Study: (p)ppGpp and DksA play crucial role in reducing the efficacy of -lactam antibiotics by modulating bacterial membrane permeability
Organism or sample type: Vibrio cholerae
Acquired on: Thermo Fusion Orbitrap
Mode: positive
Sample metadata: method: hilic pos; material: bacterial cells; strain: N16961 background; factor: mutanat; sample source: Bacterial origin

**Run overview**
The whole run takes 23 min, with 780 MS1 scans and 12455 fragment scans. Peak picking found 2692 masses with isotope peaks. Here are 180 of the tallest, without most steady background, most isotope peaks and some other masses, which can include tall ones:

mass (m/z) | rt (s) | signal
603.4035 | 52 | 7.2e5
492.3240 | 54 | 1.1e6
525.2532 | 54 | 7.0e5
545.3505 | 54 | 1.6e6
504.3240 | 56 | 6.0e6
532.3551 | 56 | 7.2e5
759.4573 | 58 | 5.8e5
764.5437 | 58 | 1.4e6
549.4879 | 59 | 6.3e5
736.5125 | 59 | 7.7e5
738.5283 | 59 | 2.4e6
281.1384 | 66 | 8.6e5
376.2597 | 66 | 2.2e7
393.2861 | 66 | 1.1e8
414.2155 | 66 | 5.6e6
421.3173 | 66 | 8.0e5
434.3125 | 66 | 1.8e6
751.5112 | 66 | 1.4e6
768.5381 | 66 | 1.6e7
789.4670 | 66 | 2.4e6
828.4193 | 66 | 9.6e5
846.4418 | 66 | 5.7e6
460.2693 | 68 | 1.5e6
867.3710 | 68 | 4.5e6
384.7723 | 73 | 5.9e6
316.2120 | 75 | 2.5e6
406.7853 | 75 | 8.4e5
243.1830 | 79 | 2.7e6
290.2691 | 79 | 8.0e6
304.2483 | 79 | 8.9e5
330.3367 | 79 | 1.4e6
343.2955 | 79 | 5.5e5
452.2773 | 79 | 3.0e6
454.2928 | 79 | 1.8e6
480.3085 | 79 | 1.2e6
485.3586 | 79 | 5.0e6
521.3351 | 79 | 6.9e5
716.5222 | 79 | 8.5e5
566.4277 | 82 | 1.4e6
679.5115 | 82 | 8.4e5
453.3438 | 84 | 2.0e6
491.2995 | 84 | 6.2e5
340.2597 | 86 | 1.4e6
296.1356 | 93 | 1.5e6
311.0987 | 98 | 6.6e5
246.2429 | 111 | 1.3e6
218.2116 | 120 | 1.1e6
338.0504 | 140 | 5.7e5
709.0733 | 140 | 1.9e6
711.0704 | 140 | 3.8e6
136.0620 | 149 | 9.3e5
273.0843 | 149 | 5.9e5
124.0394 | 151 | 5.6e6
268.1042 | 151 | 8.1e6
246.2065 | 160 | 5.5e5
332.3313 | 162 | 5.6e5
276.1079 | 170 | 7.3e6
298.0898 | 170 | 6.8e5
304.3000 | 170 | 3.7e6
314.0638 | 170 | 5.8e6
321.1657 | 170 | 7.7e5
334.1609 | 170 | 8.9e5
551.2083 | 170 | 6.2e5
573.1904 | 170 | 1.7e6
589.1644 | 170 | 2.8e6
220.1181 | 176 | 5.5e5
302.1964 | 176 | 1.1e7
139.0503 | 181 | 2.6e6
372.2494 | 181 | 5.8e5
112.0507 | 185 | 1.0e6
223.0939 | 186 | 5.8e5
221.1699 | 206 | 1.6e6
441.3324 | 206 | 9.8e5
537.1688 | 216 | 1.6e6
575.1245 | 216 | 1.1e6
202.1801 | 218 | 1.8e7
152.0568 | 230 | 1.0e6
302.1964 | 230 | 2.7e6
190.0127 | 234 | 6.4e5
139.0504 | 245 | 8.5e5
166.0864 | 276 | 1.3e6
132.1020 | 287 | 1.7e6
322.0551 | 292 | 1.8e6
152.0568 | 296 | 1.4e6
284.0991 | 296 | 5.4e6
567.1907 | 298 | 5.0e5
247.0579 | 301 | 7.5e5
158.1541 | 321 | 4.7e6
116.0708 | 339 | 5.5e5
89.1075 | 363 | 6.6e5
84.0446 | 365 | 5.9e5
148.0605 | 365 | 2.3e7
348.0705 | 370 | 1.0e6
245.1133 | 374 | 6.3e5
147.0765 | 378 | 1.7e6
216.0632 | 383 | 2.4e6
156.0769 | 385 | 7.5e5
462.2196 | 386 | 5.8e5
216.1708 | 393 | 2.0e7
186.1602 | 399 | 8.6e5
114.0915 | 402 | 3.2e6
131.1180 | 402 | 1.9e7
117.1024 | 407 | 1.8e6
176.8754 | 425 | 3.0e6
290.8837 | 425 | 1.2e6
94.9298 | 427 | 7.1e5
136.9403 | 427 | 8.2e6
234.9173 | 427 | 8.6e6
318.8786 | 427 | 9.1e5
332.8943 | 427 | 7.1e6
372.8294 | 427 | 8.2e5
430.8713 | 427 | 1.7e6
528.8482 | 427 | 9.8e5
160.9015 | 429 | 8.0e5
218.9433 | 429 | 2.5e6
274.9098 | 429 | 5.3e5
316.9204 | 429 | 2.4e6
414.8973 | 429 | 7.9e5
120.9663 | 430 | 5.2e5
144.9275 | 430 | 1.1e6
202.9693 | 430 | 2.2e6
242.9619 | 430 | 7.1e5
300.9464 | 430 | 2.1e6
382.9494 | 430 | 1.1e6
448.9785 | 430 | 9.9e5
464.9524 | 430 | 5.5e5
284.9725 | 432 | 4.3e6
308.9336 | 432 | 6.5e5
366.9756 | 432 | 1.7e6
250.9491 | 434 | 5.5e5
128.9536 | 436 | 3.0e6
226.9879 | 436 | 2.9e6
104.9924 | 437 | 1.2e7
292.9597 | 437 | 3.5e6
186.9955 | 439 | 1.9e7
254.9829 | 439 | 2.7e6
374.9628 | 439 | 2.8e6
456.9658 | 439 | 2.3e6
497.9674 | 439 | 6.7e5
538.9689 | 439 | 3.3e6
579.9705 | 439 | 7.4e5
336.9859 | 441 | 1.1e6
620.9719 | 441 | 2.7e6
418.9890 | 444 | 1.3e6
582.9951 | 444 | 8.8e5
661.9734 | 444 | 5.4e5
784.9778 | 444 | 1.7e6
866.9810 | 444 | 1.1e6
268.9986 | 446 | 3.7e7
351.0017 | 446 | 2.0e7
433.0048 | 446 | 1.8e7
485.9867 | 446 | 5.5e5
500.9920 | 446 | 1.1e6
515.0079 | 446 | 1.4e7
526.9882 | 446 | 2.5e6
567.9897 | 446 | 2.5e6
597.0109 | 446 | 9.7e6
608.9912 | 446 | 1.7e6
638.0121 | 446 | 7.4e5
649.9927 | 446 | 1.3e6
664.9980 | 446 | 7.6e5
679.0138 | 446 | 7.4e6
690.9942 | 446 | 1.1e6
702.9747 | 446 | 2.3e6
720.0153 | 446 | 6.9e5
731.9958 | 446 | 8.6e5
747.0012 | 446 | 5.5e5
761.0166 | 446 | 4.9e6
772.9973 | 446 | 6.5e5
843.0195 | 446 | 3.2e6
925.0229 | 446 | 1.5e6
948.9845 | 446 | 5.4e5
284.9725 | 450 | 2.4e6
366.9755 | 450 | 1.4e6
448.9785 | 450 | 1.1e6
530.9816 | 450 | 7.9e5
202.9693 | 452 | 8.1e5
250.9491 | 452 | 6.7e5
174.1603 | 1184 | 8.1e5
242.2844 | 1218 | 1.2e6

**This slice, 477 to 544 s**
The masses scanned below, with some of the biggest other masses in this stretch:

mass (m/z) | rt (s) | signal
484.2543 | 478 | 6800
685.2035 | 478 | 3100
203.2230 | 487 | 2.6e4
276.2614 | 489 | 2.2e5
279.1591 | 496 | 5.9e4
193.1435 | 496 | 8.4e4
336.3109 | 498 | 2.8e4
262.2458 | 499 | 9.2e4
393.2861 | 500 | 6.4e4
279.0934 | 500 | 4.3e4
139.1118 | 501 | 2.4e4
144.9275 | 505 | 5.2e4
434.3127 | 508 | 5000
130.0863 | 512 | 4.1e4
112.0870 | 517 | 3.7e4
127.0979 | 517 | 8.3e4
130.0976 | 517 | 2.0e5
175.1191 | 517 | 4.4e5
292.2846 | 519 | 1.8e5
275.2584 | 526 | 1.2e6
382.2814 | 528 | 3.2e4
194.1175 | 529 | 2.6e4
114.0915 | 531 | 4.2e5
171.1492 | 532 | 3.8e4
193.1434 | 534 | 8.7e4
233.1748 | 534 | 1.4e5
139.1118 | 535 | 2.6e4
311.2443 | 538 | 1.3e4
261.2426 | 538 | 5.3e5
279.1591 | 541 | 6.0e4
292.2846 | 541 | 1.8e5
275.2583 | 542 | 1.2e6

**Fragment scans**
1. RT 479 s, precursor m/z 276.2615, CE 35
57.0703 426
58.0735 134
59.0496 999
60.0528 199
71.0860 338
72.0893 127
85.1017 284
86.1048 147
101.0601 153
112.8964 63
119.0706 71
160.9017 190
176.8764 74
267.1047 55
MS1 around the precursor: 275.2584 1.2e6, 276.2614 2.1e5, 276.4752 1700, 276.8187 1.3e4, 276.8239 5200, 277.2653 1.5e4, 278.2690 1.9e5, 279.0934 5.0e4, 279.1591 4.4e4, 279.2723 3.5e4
Ion C16H35O3+, likely [M+H]+ of C16H34O3; structure open. The selected precursor is its M+1 isotope peak.

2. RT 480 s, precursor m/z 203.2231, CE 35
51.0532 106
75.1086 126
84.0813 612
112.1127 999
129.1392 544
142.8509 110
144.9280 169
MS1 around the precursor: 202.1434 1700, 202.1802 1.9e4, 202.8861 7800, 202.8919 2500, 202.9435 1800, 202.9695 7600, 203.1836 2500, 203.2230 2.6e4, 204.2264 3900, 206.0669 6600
Ion formula C10H27N4+; adduct and structure open. Some main peaks are unassigned, so the spectrum may be mixed.

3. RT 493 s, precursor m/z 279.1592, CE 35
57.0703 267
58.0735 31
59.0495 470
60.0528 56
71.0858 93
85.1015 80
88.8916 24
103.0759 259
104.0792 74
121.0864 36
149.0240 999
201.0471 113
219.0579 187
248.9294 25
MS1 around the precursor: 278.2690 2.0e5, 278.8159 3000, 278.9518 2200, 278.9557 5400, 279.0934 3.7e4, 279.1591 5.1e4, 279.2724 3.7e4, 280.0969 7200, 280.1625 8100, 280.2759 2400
Ion formula C16H23O4+; adduct and structure open. Likely class: Benzene and substituted derivatives.
Assigned peaks:
- m/z 57.0703 C4H9+
- m/z 59.0495 C3H7O+
- m/z 71.0858 C5H11+
- m/z 85.1015 C6H13+
- m/z 103.0759 C5H11O2+
- m/z 149.0240 C8H5O3+
Ranked candidates for C16H22O4 [M+H]+:
- 0.15 Octyl hydrogen phthalate, CCCCCCCCOC(=O)c1ccccc1C(=O)O
- 0.05 Diisobutyl phthalate, CC(C)COC(=O)c1ccccc1C(=O)OCC(C)C
- 0.04 Dibutyl phthalate, CCCCOC(=O)c1ccccc1C(=O)OCCCC
- 0.76 something else

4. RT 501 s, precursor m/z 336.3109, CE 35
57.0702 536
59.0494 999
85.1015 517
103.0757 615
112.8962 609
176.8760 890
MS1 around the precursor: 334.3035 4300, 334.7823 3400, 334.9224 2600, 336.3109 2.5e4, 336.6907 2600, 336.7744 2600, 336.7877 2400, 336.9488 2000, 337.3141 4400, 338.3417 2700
Best ion formula, uncertain: C18H42NO4+.
Assigned peaks:
- m/z 57.0702 C4H9+
- m/z 59.0494 C3H7O+
- m/z 85.1015 C6H13+
- m/z 103.0757 C5H11O2+
Ranked candidates for C18H38O4 [M+NH4]+:
- 0.53 1-[2-[2-(2-methoxyethoxy)ethoxy]ethoxy]undecane, CCCCCCCCCCCOCCOCCOCCOC
- 0.47 something else

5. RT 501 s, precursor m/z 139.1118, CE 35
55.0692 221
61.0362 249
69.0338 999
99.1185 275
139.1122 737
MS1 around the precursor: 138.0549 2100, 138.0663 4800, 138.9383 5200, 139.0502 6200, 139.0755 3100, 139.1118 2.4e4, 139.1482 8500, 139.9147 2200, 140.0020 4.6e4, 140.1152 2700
Ion formula C9H15O+; adduct and structure open.
Assigned peaks:
- m/z 69.0338 C4H5O+ (C5H10 lost)
- m/z 139.1122 C9H15O+ precursor
Ranked candidates for C9H14O [M+H]+:
- 0.34 Isophorone, CC1=CC(=O)CC(C)(C)C1
- 0.66 something else

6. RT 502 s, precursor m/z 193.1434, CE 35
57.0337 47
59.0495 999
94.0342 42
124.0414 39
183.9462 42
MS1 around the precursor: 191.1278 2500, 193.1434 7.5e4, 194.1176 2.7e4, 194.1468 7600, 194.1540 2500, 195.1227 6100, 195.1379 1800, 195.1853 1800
Ion C9H21O4+, likely [M+H]+ of C9H20O4; structure open.
Assigned peaks:
- m/z 57.0337 C3H5O+
- m/z 59.0495 C3H7O+

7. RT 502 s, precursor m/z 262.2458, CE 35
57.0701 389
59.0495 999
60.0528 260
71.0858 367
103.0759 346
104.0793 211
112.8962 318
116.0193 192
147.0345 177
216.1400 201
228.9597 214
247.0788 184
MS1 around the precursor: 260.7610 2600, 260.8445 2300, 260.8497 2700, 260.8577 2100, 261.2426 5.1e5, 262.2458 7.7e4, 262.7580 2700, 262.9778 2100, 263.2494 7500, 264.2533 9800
Ion C15H33O3+, likely [M+H]+ of C15H32O3; structure open. The selected precursor is its M+1 isotope peak.

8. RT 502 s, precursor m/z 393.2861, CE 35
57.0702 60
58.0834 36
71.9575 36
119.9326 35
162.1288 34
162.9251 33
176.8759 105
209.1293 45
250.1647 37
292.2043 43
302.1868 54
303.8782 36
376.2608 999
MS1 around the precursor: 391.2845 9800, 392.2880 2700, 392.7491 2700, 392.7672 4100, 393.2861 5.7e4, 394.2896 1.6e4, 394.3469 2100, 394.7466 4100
Tentatively CC(C)(C)C(=O)Nc1cc(NC(=O)C(C)(C)C)cc(NC(=O)C(C)(C)C)c1 or a related isomer (C21H33N3O3, [M+NH4]+).
Assigned peaks:
- m/z 57.0702 C4H9+
- m/z 209.1293 C11H17N2O2+
- m/z 292.2043 C16H26N3O2+
- m/z 376.2608 C21H34N3O3+ (NH3 lost)
Ranked candidates for C21H33N3O3 [M+NH4]+:
- 0.42 CC(C)(C)C(=O)Nc1cc(NC(=O)C(C)(C)C)cc(NC(=O)C(C)(C)C)c1
- 0.58 something else

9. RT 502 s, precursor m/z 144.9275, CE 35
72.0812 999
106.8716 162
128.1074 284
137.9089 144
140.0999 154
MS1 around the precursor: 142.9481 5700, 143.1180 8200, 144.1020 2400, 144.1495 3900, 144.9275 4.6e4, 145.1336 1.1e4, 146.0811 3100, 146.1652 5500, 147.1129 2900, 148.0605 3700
No confident match or formula.

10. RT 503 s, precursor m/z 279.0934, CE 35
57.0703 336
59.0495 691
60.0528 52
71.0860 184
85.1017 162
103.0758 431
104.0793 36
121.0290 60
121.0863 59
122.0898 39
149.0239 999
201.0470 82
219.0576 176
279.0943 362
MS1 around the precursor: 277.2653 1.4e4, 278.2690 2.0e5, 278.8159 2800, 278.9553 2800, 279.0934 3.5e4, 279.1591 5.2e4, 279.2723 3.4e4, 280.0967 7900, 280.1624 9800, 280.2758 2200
Best ion formula, uncertain: C18H16OP+. The spectrum may be mixed.

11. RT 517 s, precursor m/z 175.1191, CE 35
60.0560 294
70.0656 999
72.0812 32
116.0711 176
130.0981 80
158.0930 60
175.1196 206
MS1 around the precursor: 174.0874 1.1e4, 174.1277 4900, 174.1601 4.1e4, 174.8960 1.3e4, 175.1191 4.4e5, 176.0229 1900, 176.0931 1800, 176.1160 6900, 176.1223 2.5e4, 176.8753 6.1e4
C6H14N4O2, seen as [M+H]+. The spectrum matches Arginine, N=C(N)NCCCC(N)C(=O)O (MSI level 2).
Assigned peaks:
- m/z 70.0656 C4H8N+
- m/z 72.0812 C4H10N+
- m/z 116.0711 C5H10NO2+ (*CCCC(N)C(=O)O)
- m/z 130.0981 C5H12N3O+ (CH3NO lost)
- m/z 158.0930 C6H12N3O2+ (NH3 lost)
- m/z 175.1196 C6H15N4O2+ precursor

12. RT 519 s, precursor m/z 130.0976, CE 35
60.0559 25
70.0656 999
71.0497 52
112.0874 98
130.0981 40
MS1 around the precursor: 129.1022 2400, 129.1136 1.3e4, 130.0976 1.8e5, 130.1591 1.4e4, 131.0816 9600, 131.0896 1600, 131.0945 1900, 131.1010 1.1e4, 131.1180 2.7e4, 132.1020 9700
Ion formula C5H12N3O+; adduct and structure open. Possibly formed in the source.
Assigned peaks:
- m/z 70.0656 C4H8N+ (CH4N2O lost)
- m/z 71.0497 C4H7O+ (CH5N3 lost)
- m/z 112.0874 C5H10N3+ (H2O lost)
- m/z 130.0981 C5H12N3O+ precursor

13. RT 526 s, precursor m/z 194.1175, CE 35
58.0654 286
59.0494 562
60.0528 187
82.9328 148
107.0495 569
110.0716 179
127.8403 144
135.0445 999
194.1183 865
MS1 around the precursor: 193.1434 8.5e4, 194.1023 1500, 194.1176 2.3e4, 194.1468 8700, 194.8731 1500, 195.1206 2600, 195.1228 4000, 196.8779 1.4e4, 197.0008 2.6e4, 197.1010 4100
Ion formula C11H16NO2+; adduct and structure open.
Assigned peaks:
- m/z 58.0654 C3H8N+
- m/z 59.0494 C3H7O+
- m/z 107.0495 C7H7O+ (C4H9NO lost)
- m/z 135.0445 C8H7O2+ (C3H9N lost)
- m/z 194.1183 C11H16NO2+ precursor
Ranked candidates for C11H16NO2 [M]+:
- 0.33 (4-carboxyphenyl)methyl-trimethylazanium, C[N+](C)(C)Cc1ccc(C(=O)O)cc1
- 0.67 something else

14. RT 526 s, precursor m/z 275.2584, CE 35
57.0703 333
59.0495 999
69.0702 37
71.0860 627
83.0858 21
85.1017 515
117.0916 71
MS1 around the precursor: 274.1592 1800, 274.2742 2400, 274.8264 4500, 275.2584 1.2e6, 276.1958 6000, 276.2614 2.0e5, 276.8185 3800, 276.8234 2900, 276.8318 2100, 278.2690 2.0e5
Ion C16H35O3+, likely [M+H]+ of C16H34O3; structure open.
Assigned peaks:
- m/z 57.0703 C4H9+
- m/z 59.0495 C3H7O+
- m/z 71.0860 C5H11+
- m/z 85.1017 C6H13+
- m/z 117.0916 C6H13O2+
Ranked candidates for C16H34O3 [M+H]+:
- 0.11 1-(1-decoxypropan-2-yloxy)propan-2-ol, CCCCCCCCCCOCC(C)OCC(C)O
- 0.08 CC(C)CCCC(C)CCOCC(C)OCC(C)O (in silico)
- 0.81 something else

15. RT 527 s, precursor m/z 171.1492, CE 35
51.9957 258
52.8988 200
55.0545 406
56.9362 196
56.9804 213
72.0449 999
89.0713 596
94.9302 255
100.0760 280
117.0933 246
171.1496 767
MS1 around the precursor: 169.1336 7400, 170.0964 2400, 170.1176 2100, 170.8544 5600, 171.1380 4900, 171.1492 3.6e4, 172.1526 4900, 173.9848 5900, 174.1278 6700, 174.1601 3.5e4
Ion formula C9H19N2O+; adduct and structure open.
Assigned peaks:
- m/z 55.0545 C4H7+
- m/z 72.0449 C3H6NO+ (C6H13N lost)
- m/z 89.0713 C3H9N2O+ (C6H10 lost)
- m/z 100.0760 C5H10NO+ (C4H9N lost)
- m/z 171.1496 C9H19N2O+ precursor
Ranked candidates for C9H18N2O [M+H]+:
- 0.28 3-Cyclohexyl-1,1-dimethylurea, CN(C)C(=O)NC1CCCCC1
- 0.72 something else

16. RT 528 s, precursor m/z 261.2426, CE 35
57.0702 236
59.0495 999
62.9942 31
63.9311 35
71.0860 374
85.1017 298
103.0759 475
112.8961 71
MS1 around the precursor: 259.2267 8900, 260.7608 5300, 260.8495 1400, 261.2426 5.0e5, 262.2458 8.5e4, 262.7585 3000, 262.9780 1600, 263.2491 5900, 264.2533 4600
Ion C15H33O3+, likely [M+H]+ of C15H32O3; structure open. Likely class: Organooxygen compounds.
Assigned peaks:
- m/z 57.0702 C4H9+
- m/z 59.0495 C3H7O+
- m/z 71.0860 C5H11+
- m/z 85.1017 C6H13+
- m/z 103.0759 C5H11O2+
Ranked candidates for C15H32O3 [M+H]+:
- 0.45 1-[2-(2-methoxyethoxy)ethoxy]decane, CCCCCCCCCCOCCOCCOC
- 0.55 something else

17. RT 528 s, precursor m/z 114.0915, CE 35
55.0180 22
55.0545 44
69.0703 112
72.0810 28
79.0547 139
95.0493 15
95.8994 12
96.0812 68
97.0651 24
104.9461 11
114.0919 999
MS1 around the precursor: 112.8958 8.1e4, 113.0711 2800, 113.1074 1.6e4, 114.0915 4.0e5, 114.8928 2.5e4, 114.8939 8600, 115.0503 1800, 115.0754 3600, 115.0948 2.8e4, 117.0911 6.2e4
Ion formula C6H12NO+; adduct and structure open. Possibly formed in the source.
Assigned peaks:
- m/z 55.0180 C3H3O+ (C3H9N lost)
- m/z 55.0545 C4H7+ (C2H5NO lost)
- m/z 69.0703 C5H9+ (CH3NO lost)
- m/z 72.0810 C4H10N+ (C2H2O lost)
- m/z 79.0547 C6H7+ (H2O + NH3 lost)
- m/z 96.0812 C6H10N+ (H2O lost)
- m/z 97.0651 C6H9O+ (NH3 lost)
- m/z 114.0919 C6H12NO+ precursor

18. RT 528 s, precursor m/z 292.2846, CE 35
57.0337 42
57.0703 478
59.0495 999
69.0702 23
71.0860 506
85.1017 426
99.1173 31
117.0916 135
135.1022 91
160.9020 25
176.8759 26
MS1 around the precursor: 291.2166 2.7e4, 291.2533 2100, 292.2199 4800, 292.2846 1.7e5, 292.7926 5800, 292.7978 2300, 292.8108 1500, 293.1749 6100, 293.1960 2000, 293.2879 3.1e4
Ion C16H38NO3+, likely [M+NH4]+ of C16H34O3; structure open.
Assigned peaks:
- m/z 57.0337 C3H5O+
- m/z 57.0703 C4H9+
- m/z 59.0495 C3H7O+
- m/z 71.0860 C5H11+
- m/z 85.1017 C6H13+
- m/z 117.0916 C6H13O2+
- m/z 135.1022 C6H15O3+

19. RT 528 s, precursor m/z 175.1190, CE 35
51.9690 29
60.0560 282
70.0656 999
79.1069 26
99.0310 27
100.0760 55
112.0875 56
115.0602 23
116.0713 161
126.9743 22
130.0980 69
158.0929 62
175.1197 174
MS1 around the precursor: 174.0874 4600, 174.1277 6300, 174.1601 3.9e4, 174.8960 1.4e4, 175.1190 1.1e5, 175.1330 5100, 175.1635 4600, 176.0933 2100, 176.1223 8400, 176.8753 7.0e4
Putatively Arginine (C6H14N4O2, [M+H]+): N=C(N)NCCCC(N)C(=O)O.
Assigned peaks:
- m/z 70.0656 C4H8N+
- m/z 112.0875 C5H10N3+ (CH5NO2 lost)
- m/z 116.0713 C5H10NO2+ (*CCCC(N)C(=O)O)
- m/z 130.0980 C5H12N3O+ (CH3NO lost)
- m/z 158.0929 C6H12N3O2+ (NH3 lost)
- m/z 175.1197 C6H15N4O2+ precursor

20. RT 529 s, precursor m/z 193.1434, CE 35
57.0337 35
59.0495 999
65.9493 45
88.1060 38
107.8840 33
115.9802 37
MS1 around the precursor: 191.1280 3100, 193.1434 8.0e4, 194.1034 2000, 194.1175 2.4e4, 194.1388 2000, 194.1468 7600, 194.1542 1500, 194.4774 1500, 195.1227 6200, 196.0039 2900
Ion formula C9H21O4+; adduct and structure open.
Assigned peaks:
- m/z 59.0495 C3H7O+
Ranked candidates for C9H20O4 [M+H]+:
- 0.20 2-[2-(2-hydroxypropoxy)propoxy]propan-1-ol, CC(O)COC(C)COC(C)CO
- 0.04 CC(CO)OCCCOCCCO (in silico)
- 0.03 CCOCCC(OCC)OCCO (in silico)
- 0.73 something else

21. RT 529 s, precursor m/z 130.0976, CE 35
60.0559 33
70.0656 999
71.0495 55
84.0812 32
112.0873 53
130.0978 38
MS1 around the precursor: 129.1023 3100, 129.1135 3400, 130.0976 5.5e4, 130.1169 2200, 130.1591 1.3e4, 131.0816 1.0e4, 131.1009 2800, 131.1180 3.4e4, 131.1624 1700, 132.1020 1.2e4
Ion formula C5H12N3O+; adduct and structure open. Possibly formed in the source.
Assigned peaks:
- m/z 70.0656 C4H8N+ (CH4N2O lost)
- m/z 71.0495 C4H7O+ (CH5N3 lost)
- m/z 112.0873 C5H10N3+ (H2O lost)
- m/z 130.0978 C5H12N3O+ precursor

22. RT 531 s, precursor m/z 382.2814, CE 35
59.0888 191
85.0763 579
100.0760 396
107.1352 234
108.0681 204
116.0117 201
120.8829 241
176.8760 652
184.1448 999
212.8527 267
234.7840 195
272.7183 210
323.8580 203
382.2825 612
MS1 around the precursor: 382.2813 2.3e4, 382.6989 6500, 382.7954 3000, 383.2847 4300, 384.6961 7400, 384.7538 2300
No annotation.

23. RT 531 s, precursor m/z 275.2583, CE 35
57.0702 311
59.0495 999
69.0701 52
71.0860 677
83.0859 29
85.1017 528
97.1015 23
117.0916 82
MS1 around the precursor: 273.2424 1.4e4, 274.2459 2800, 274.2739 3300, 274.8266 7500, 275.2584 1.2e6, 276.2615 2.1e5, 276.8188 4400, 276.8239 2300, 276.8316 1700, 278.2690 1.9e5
Ion C16H35O3+, likely [M+H]+ of C16H34O3; structure open.
Assigned peaks:
- m/z 57.0702 C4H9+
- m/z 59.0495 C3H7O+
- m/z 69.0701 C5H9+
- m/z 71.0860 C5H11+
- m/z 85.1017 C6H13+
- m/z 117.0916 C6H13O2+
Ranked candidates for C16H34O3 [M+H]+:
- 0.11 1-(1-decoxypropan-2-yloxy)propan-2-ol, CCCCCCCCCCOCC(C)OCC(C)O
- 0.08 CC(C)CCCC(C)CCOCC(C)OCC(C)O (in silico)
- 0.81 something else

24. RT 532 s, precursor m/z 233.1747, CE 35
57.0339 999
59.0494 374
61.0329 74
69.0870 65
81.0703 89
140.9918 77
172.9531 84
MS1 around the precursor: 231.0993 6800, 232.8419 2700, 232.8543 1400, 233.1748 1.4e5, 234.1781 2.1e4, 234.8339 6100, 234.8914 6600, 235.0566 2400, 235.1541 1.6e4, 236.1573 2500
Ion formula C12H25O4+; adduct and structure open.
Assigned peaks:
- m/z 57.0339 C3H5O+
- m/z 59.0494 C3H7O+
- m/z 81.0703 C6H9+
Ranked candidates:
- 0.05 C=CCOCC(C)OCC(C)OCC(C)O as [M+H]+
- 0.05 Tetrapropylene glycol, CC(O)COC(C)COC(C)COC(C)CO as [M+H-H2O]+
- 0.90 something else

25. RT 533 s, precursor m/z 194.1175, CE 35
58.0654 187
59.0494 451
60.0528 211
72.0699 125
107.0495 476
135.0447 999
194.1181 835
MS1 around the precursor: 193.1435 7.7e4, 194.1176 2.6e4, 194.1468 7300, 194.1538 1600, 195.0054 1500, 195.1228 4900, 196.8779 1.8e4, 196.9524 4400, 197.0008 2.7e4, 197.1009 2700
Ion formula C11H16NO2+; adduct and structure open.
Assigned peaks:
- m/z 58.0654 C3H8N+
- m/z 59.0494 C3H7O+
- m/z 107.0495 C7H7O+ (C4H9NO lost)
- m/z 135.0447 C8H7O2+ (C3H9N lost)
- m/z 194.1181 C11H16NO2+ precursor
Ranked candidates for C11H16NO2 [M]+:
- 0.33 (4-carboxyphenyl)methyl-trimethylazanium, C[N+](C)(C)Cc1ccc(C(=O)O)cc1
- 0.67 something else

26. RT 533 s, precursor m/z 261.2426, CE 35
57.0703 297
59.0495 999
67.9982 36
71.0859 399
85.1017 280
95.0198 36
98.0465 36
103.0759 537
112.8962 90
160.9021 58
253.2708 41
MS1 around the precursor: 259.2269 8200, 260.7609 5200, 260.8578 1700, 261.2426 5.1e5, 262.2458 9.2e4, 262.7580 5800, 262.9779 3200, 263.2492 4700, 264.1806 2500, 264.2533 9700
Ion C15H33O3+, likely [M+H]+ of C15H32O3; structure open.
Assigned peaks:
- m/z 57.0703 C4H9+
- m/z 59.0495 C3H7O+
- m/z 71.0859 C5H11+
- m/z 85.1017 C6H13+
- m/z 103.0759 C5H11O2+
Ranked candidates for C15H32O3 [M+H]+:
- 0.45 1-[2-(2-methoxyethoxy)ethoxy]decane, CCCCCCCCCCOCCOCCOC
- 0.55 something else

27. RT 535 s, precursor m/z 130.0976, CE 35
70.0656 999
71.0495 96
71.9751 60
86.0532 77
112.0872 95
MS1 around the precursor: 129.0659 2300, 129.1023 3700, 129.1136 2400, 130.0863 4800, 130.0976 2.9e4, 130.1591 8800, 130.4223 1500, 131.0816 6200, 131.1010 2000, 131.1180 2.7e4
Ion formula C5H12N3O+; adduct and structure open. Possibly formed in the source.
Assigned peaks:
- m/z 70.0656 C4H8N+ (CH4N2O lost)
- m/z 71.0495 C4H7O+ (CH5N3 lost)
- m/z 112.0872 C5H10N3+ (H2O lost)

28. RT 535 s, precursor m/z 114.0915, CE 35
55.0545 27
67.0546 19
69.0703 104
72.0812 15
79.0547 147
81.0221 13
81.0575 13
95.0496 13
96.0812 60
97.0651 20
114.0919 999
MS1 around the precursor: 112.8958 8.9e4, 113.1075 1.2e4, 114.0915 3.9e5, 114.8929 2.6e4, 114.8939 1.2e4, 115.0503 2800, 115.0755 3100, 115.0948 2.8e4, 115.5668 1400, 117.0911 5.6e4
Ion formula C6H12NO+; adduct and structure open. Possibly formed in the source.
Assigned peaks:
- m/z 55.0545 C4H7+ (C2H5NO lost)
- m/z 67.0546 C5H7+ (CH5NO lost)
- m/z 69.0703 C5H9+ (CH3NO lost)
- m/z 72.0812 C4H10N+ (C2H2O lost)
- m/z 79.0547 C6H7+ (H2O + NH3 lost)
- m/z 96.0812 C6H10N+ (H2O lost)
- m/z 97.0651 C6H9O+ (NH3 lost)
- m/z 114.0919 C6H12NO+ precursor

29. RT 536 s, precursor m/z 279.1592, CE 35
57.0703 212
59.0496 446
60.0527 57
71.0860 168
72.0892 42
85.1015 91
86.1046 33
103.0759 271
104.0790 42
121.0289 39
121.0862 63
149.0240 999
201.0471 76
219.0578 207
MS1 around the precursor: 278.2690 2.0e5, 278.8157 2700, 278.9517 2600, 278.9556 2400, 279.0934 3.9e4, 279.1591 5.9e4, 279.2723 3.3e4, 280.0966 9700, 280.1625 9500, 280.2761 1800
Ion formula C16H23O4+; adduct and structure open. Likely class: Benzene and substituted derivatives.
Assigned peaks:
- m/z 57.0703 C4H9+
- m/z 59.0496 C3H7O+
- m/z 71.0860 C5H11+
- m/z 85.1015 C6H13+
- m/z 103.0759 C5H11O2+
- m/z 121.0862 C5H13O3+
- m/z 149.0240 C8H5O3+
Ranked candidates for C16H22O4 [M+H]+:
- 0.16 Octyl hydrogen phthalate, CCCCCCCCOC(=O)c1ccccc1C(=O)O
- 0.06 Diisobutyl phthalate, CC(C)COC(=O)c1ccccc1C(=O)OCC(C)C
- 0.05 Dibutyl phthalate, CCCCOC(=O)c1ccccc1C(=O)OCCCC
- 0.73 something else

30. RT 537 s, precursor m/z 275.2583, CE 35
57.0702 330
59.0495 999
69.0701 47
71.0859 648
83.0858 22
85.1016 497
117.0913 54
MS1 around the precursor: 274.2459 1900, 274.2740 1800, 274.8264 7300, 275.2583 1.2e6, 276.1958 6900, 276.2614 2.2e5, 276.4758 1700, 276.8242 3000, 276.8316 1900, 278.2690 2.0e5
Ion C16H35O3+, likely [M+H]+ of C16H34O3; structure open.
Assigned peaks:
- m/z 57.0702 C4H9+
- m/z 59.0495 C3H7O+
- m/z 69.0701 C5H9+
- m/z 71.0859 C5H11+
- m/z 85.1016 C6H13+
- m/z 117.0913 C6H13O2+
Ranked candidates for C16H34O3 [M+H]+:
- 0.11 1-(1-decoxypropan-2-yloxy)propan-2-ol, CCCCCCCCCCOCC(C)OCC(C)O
- 0.08 CC(C)CCCC(C)CCOCC(C)OCC(C)O (in silico)
- 0.81 something else

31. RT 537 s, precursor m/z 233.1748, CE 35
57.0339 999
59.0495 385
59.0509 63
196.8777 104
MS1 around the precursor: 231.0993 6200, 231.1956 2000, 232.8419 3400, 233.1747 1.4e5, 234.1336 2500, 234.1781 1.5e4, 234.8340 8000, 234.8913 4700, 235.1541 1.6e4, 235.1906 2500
Ion formula C12H25O4+; adduct and structure open.
Assigned peaks:
- m/z 57.0339 C3H5O+
- m/z 59.0495 C3H7O+

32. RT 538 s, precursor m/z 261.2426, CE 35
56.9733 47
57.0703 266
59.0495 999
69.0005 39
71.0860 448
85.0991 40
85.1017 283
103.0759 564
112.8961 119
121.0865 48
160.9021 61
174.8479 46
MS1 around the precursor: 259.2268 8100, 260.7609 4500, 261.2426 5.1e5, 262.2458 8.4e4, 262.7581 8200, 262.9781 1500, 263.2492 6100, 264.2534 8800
Ion C15H33O3+, likely [M+H]+ of C15H32O3; structure open. Likely class: Organooxygen compounds.
Assigned peaks:
- m/z 57.0703 C4H9+
- m/z 59.0495 C3H7O+
- m/z 71.0860 C5H11+
- m/z 85.1017 C6H13+
- m/z 103.0759 C5H11O2+
- m/z 121.0865 C5H13O3+
Ranked candidates for C15H32O3 [M+H]+:
- 0.45 1-[2-(2-methoxyethoxy)ethoxy]decane, CCCCCCCCCCOCCOCCOC
- 0.55 something else

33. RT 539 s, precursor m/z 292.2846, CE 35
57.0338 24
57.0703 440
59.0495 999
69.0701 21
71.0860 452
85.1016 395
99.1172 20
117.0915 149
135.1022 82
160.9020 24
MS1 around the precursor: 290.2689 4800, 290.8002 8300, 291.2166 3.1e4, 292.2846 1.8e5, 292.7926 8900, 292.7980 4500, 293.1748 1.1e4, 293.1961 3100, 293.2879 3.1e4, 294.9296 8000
Ion C16H38NO3+, likely [M+NH4]+ of C16H34O3; structure open.
Assigned peaks:
- m/z 57.0703 C4H9+
- m/z 59.0495 C3H7O+
- m/z 71.0860 C5H11+
- m/z 85.1016 C6H13+
- m/z 117.0915 C6H13O2+
- m/z 135.1022 C6H15O3+

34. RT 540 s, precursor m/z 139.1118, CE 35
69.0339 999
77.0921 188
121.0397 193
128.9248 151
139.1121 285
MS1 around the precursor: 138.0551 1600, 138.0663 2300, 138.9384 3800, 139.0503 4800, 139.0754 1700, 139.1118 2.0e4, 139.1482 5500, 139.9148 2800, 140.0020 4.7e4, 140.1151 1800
Ion formula C9H15O+; adduct and structure open.
Assigned peaks:
- m/z 69.0339 C4H5O+ (C5H10 lost)
- m/z 139.1121 C9H15O+ precursor
Ranked candidates for C9H14O [M+H]+:
- 0.34 Isophorone, CC1=CC(=O)CC(C)(C)C1
- 0.66 something else

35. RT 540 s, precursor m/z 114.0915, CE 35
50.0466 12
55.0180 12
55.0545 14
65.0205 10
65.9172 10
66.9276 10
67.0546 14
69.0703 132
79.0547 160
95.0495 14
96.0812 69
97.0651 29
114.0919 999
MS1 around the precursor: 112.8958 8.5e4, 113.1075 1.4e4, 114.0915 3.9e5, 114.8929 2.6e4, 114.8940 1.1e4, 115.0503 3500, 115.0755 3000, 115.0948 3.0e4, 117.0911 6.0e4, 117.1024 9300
Ion formula C6H12NO+; adduct and structure open. Possibly formed in the source.
Assigned peaks:
- m/z 55.0180 C3H3O+ (C3H9N lost)
- m/z 55.0545 C4H7+ (C2H5NO lost)
- m/z 67.0546 C5H7+ (CH5NO lost)
- m/z 69.0703 C5H9+ (CH3NO lost)
- m/z 79.0547 C6H7+ (H2O + NH3 lost)
- m/z 96.0812 C6H10N+ (H2O lost)
- m/z 97.0651 C6H9O+ (NH3 lost)
- m/z 114.0919 C6H12NO+ precursor

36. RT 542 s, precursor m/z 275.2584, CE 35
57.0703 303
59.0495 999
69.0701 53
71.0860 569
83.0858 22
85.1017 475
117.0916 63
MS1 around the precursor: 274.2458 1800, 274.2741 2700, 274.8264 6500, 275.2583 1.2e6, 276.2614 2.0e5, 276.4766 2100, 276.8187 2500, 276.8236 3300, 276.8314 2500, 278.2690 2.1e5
Ion C16H35O3+, likely [M+H]+ of C16H34O3; structure open.
Assigned peaks:
- m/z 57.0703 C4H9+
- m/z 59.0495 C3H7O+
- m/z 69.0701 C5H9+
- m/z 71.0860 C5H11+
- m/z 85.1017 C6H13+
- m/z 117.0916 C6H13O2+
Ranked candidates for C16H34O3 [M+H]+:
- 0.11 1-(1-decoxypropan-2-yloxy)propan-2-ol, CCCCCCCCCCOCC(C)OCC(C)O
- 0.08 CC(C)CCCC(C)CCOCC(C)OCC(C)O (in silico)
- 0.81 something else

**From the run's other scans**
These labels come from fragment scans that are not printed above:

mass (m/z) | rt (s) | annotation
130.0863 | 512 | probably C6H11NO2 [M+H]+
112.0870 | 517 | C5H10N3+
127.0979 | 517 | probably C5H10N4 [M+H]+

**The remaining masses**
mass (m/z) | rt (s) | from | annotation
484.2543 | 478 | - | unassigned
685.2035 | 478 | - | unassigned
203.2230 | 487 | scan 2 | probably C10H27N4+ (the spectrum may be mixed)
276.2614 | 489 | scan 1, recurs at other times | perhaps an isotope peak of C16H35O3+ (perhaps background, or a peak's tail)
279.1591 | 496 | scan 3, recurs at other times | C16H23O4+ (perhaps background, or a peak's tail)
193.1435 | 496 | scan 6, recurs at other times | probably C9H20O4 [M+H]+ (perhaps background, or a peak's tail)
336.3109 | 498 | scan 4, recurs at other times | tentatively C18H42NO4+ (perhaps background, or a peak's tail)
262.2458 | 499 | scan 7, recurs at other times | perhaps an isotope peak of C15H33O3+ (perhaps background, or a peak's tail)
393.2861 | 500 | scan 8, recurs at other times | tentatively CC(C)(C)C(=O)Nc1cc(NC(=O)C(C)(C)C)cc(NC(=O)C(C)(C)C)c1 or an isomer, C21H33N3O3 [M+NH4]+, usually a lab contaminant (perhaps background, or a peak's tail)
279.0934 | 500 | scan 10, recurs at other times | tentatively C18H16OP+ (the spectrum may be mixed) (perhaps background, or a peak's tail)
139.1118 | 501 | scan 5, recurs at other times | C9H15O+ (perhaps background, or a peak's tail)
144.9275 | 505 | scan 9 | unassigned
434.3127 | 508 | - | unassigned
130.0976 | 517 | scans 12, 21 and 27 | C5H12N3O+
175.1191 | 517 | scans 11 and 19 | putatively Arginine, C6H14N4O2 [M+H]+
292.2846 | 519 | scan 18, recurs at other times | probably C16H34O3 [M+NH4]+ (perhaps background, or a peak's tail)
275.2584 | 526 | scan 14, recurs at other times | probably C16H34O3 [M+H]+ (perhaps background, or a peak's tail)
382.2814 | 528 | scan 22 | unassigned
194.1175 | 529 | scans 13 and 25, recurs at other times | C11H16NO2+ (perhaps background, or a peak's tail)
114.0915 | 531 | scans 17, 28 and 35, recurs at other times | C6H12NO+ (perhaps background, or a peak's tail)
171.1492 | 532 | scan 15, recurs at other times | C9H19N2O+ (perhaps background, or a peak's tail)
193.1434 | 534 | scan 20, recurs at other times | C9H21O4+ (perhaps background, or a peak's tail)
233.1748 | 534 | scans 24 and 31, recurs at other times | C12H25O4+ (perhaps background, or a peak's tail)
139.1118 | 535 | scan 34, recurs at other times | C9H15O+ (perhaps background, or a peak's tail)
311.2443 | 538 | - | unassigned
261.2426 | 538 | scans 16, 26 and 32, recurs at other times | probably C15H32O3 [M+H]+ (perhaps background, or a peak's tail)
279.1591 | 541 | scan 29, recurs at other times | C16H23O4+ (perhaps background, or a peak's tail)
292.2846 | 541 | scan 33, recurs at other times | probably C16H34O3 [M+NH4]+ (perhaps background, or a peak's tail)
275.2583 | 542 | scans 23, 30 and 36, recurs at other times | probably C16H34O3 [M+H]+ (perhaps background, or a peak's tail)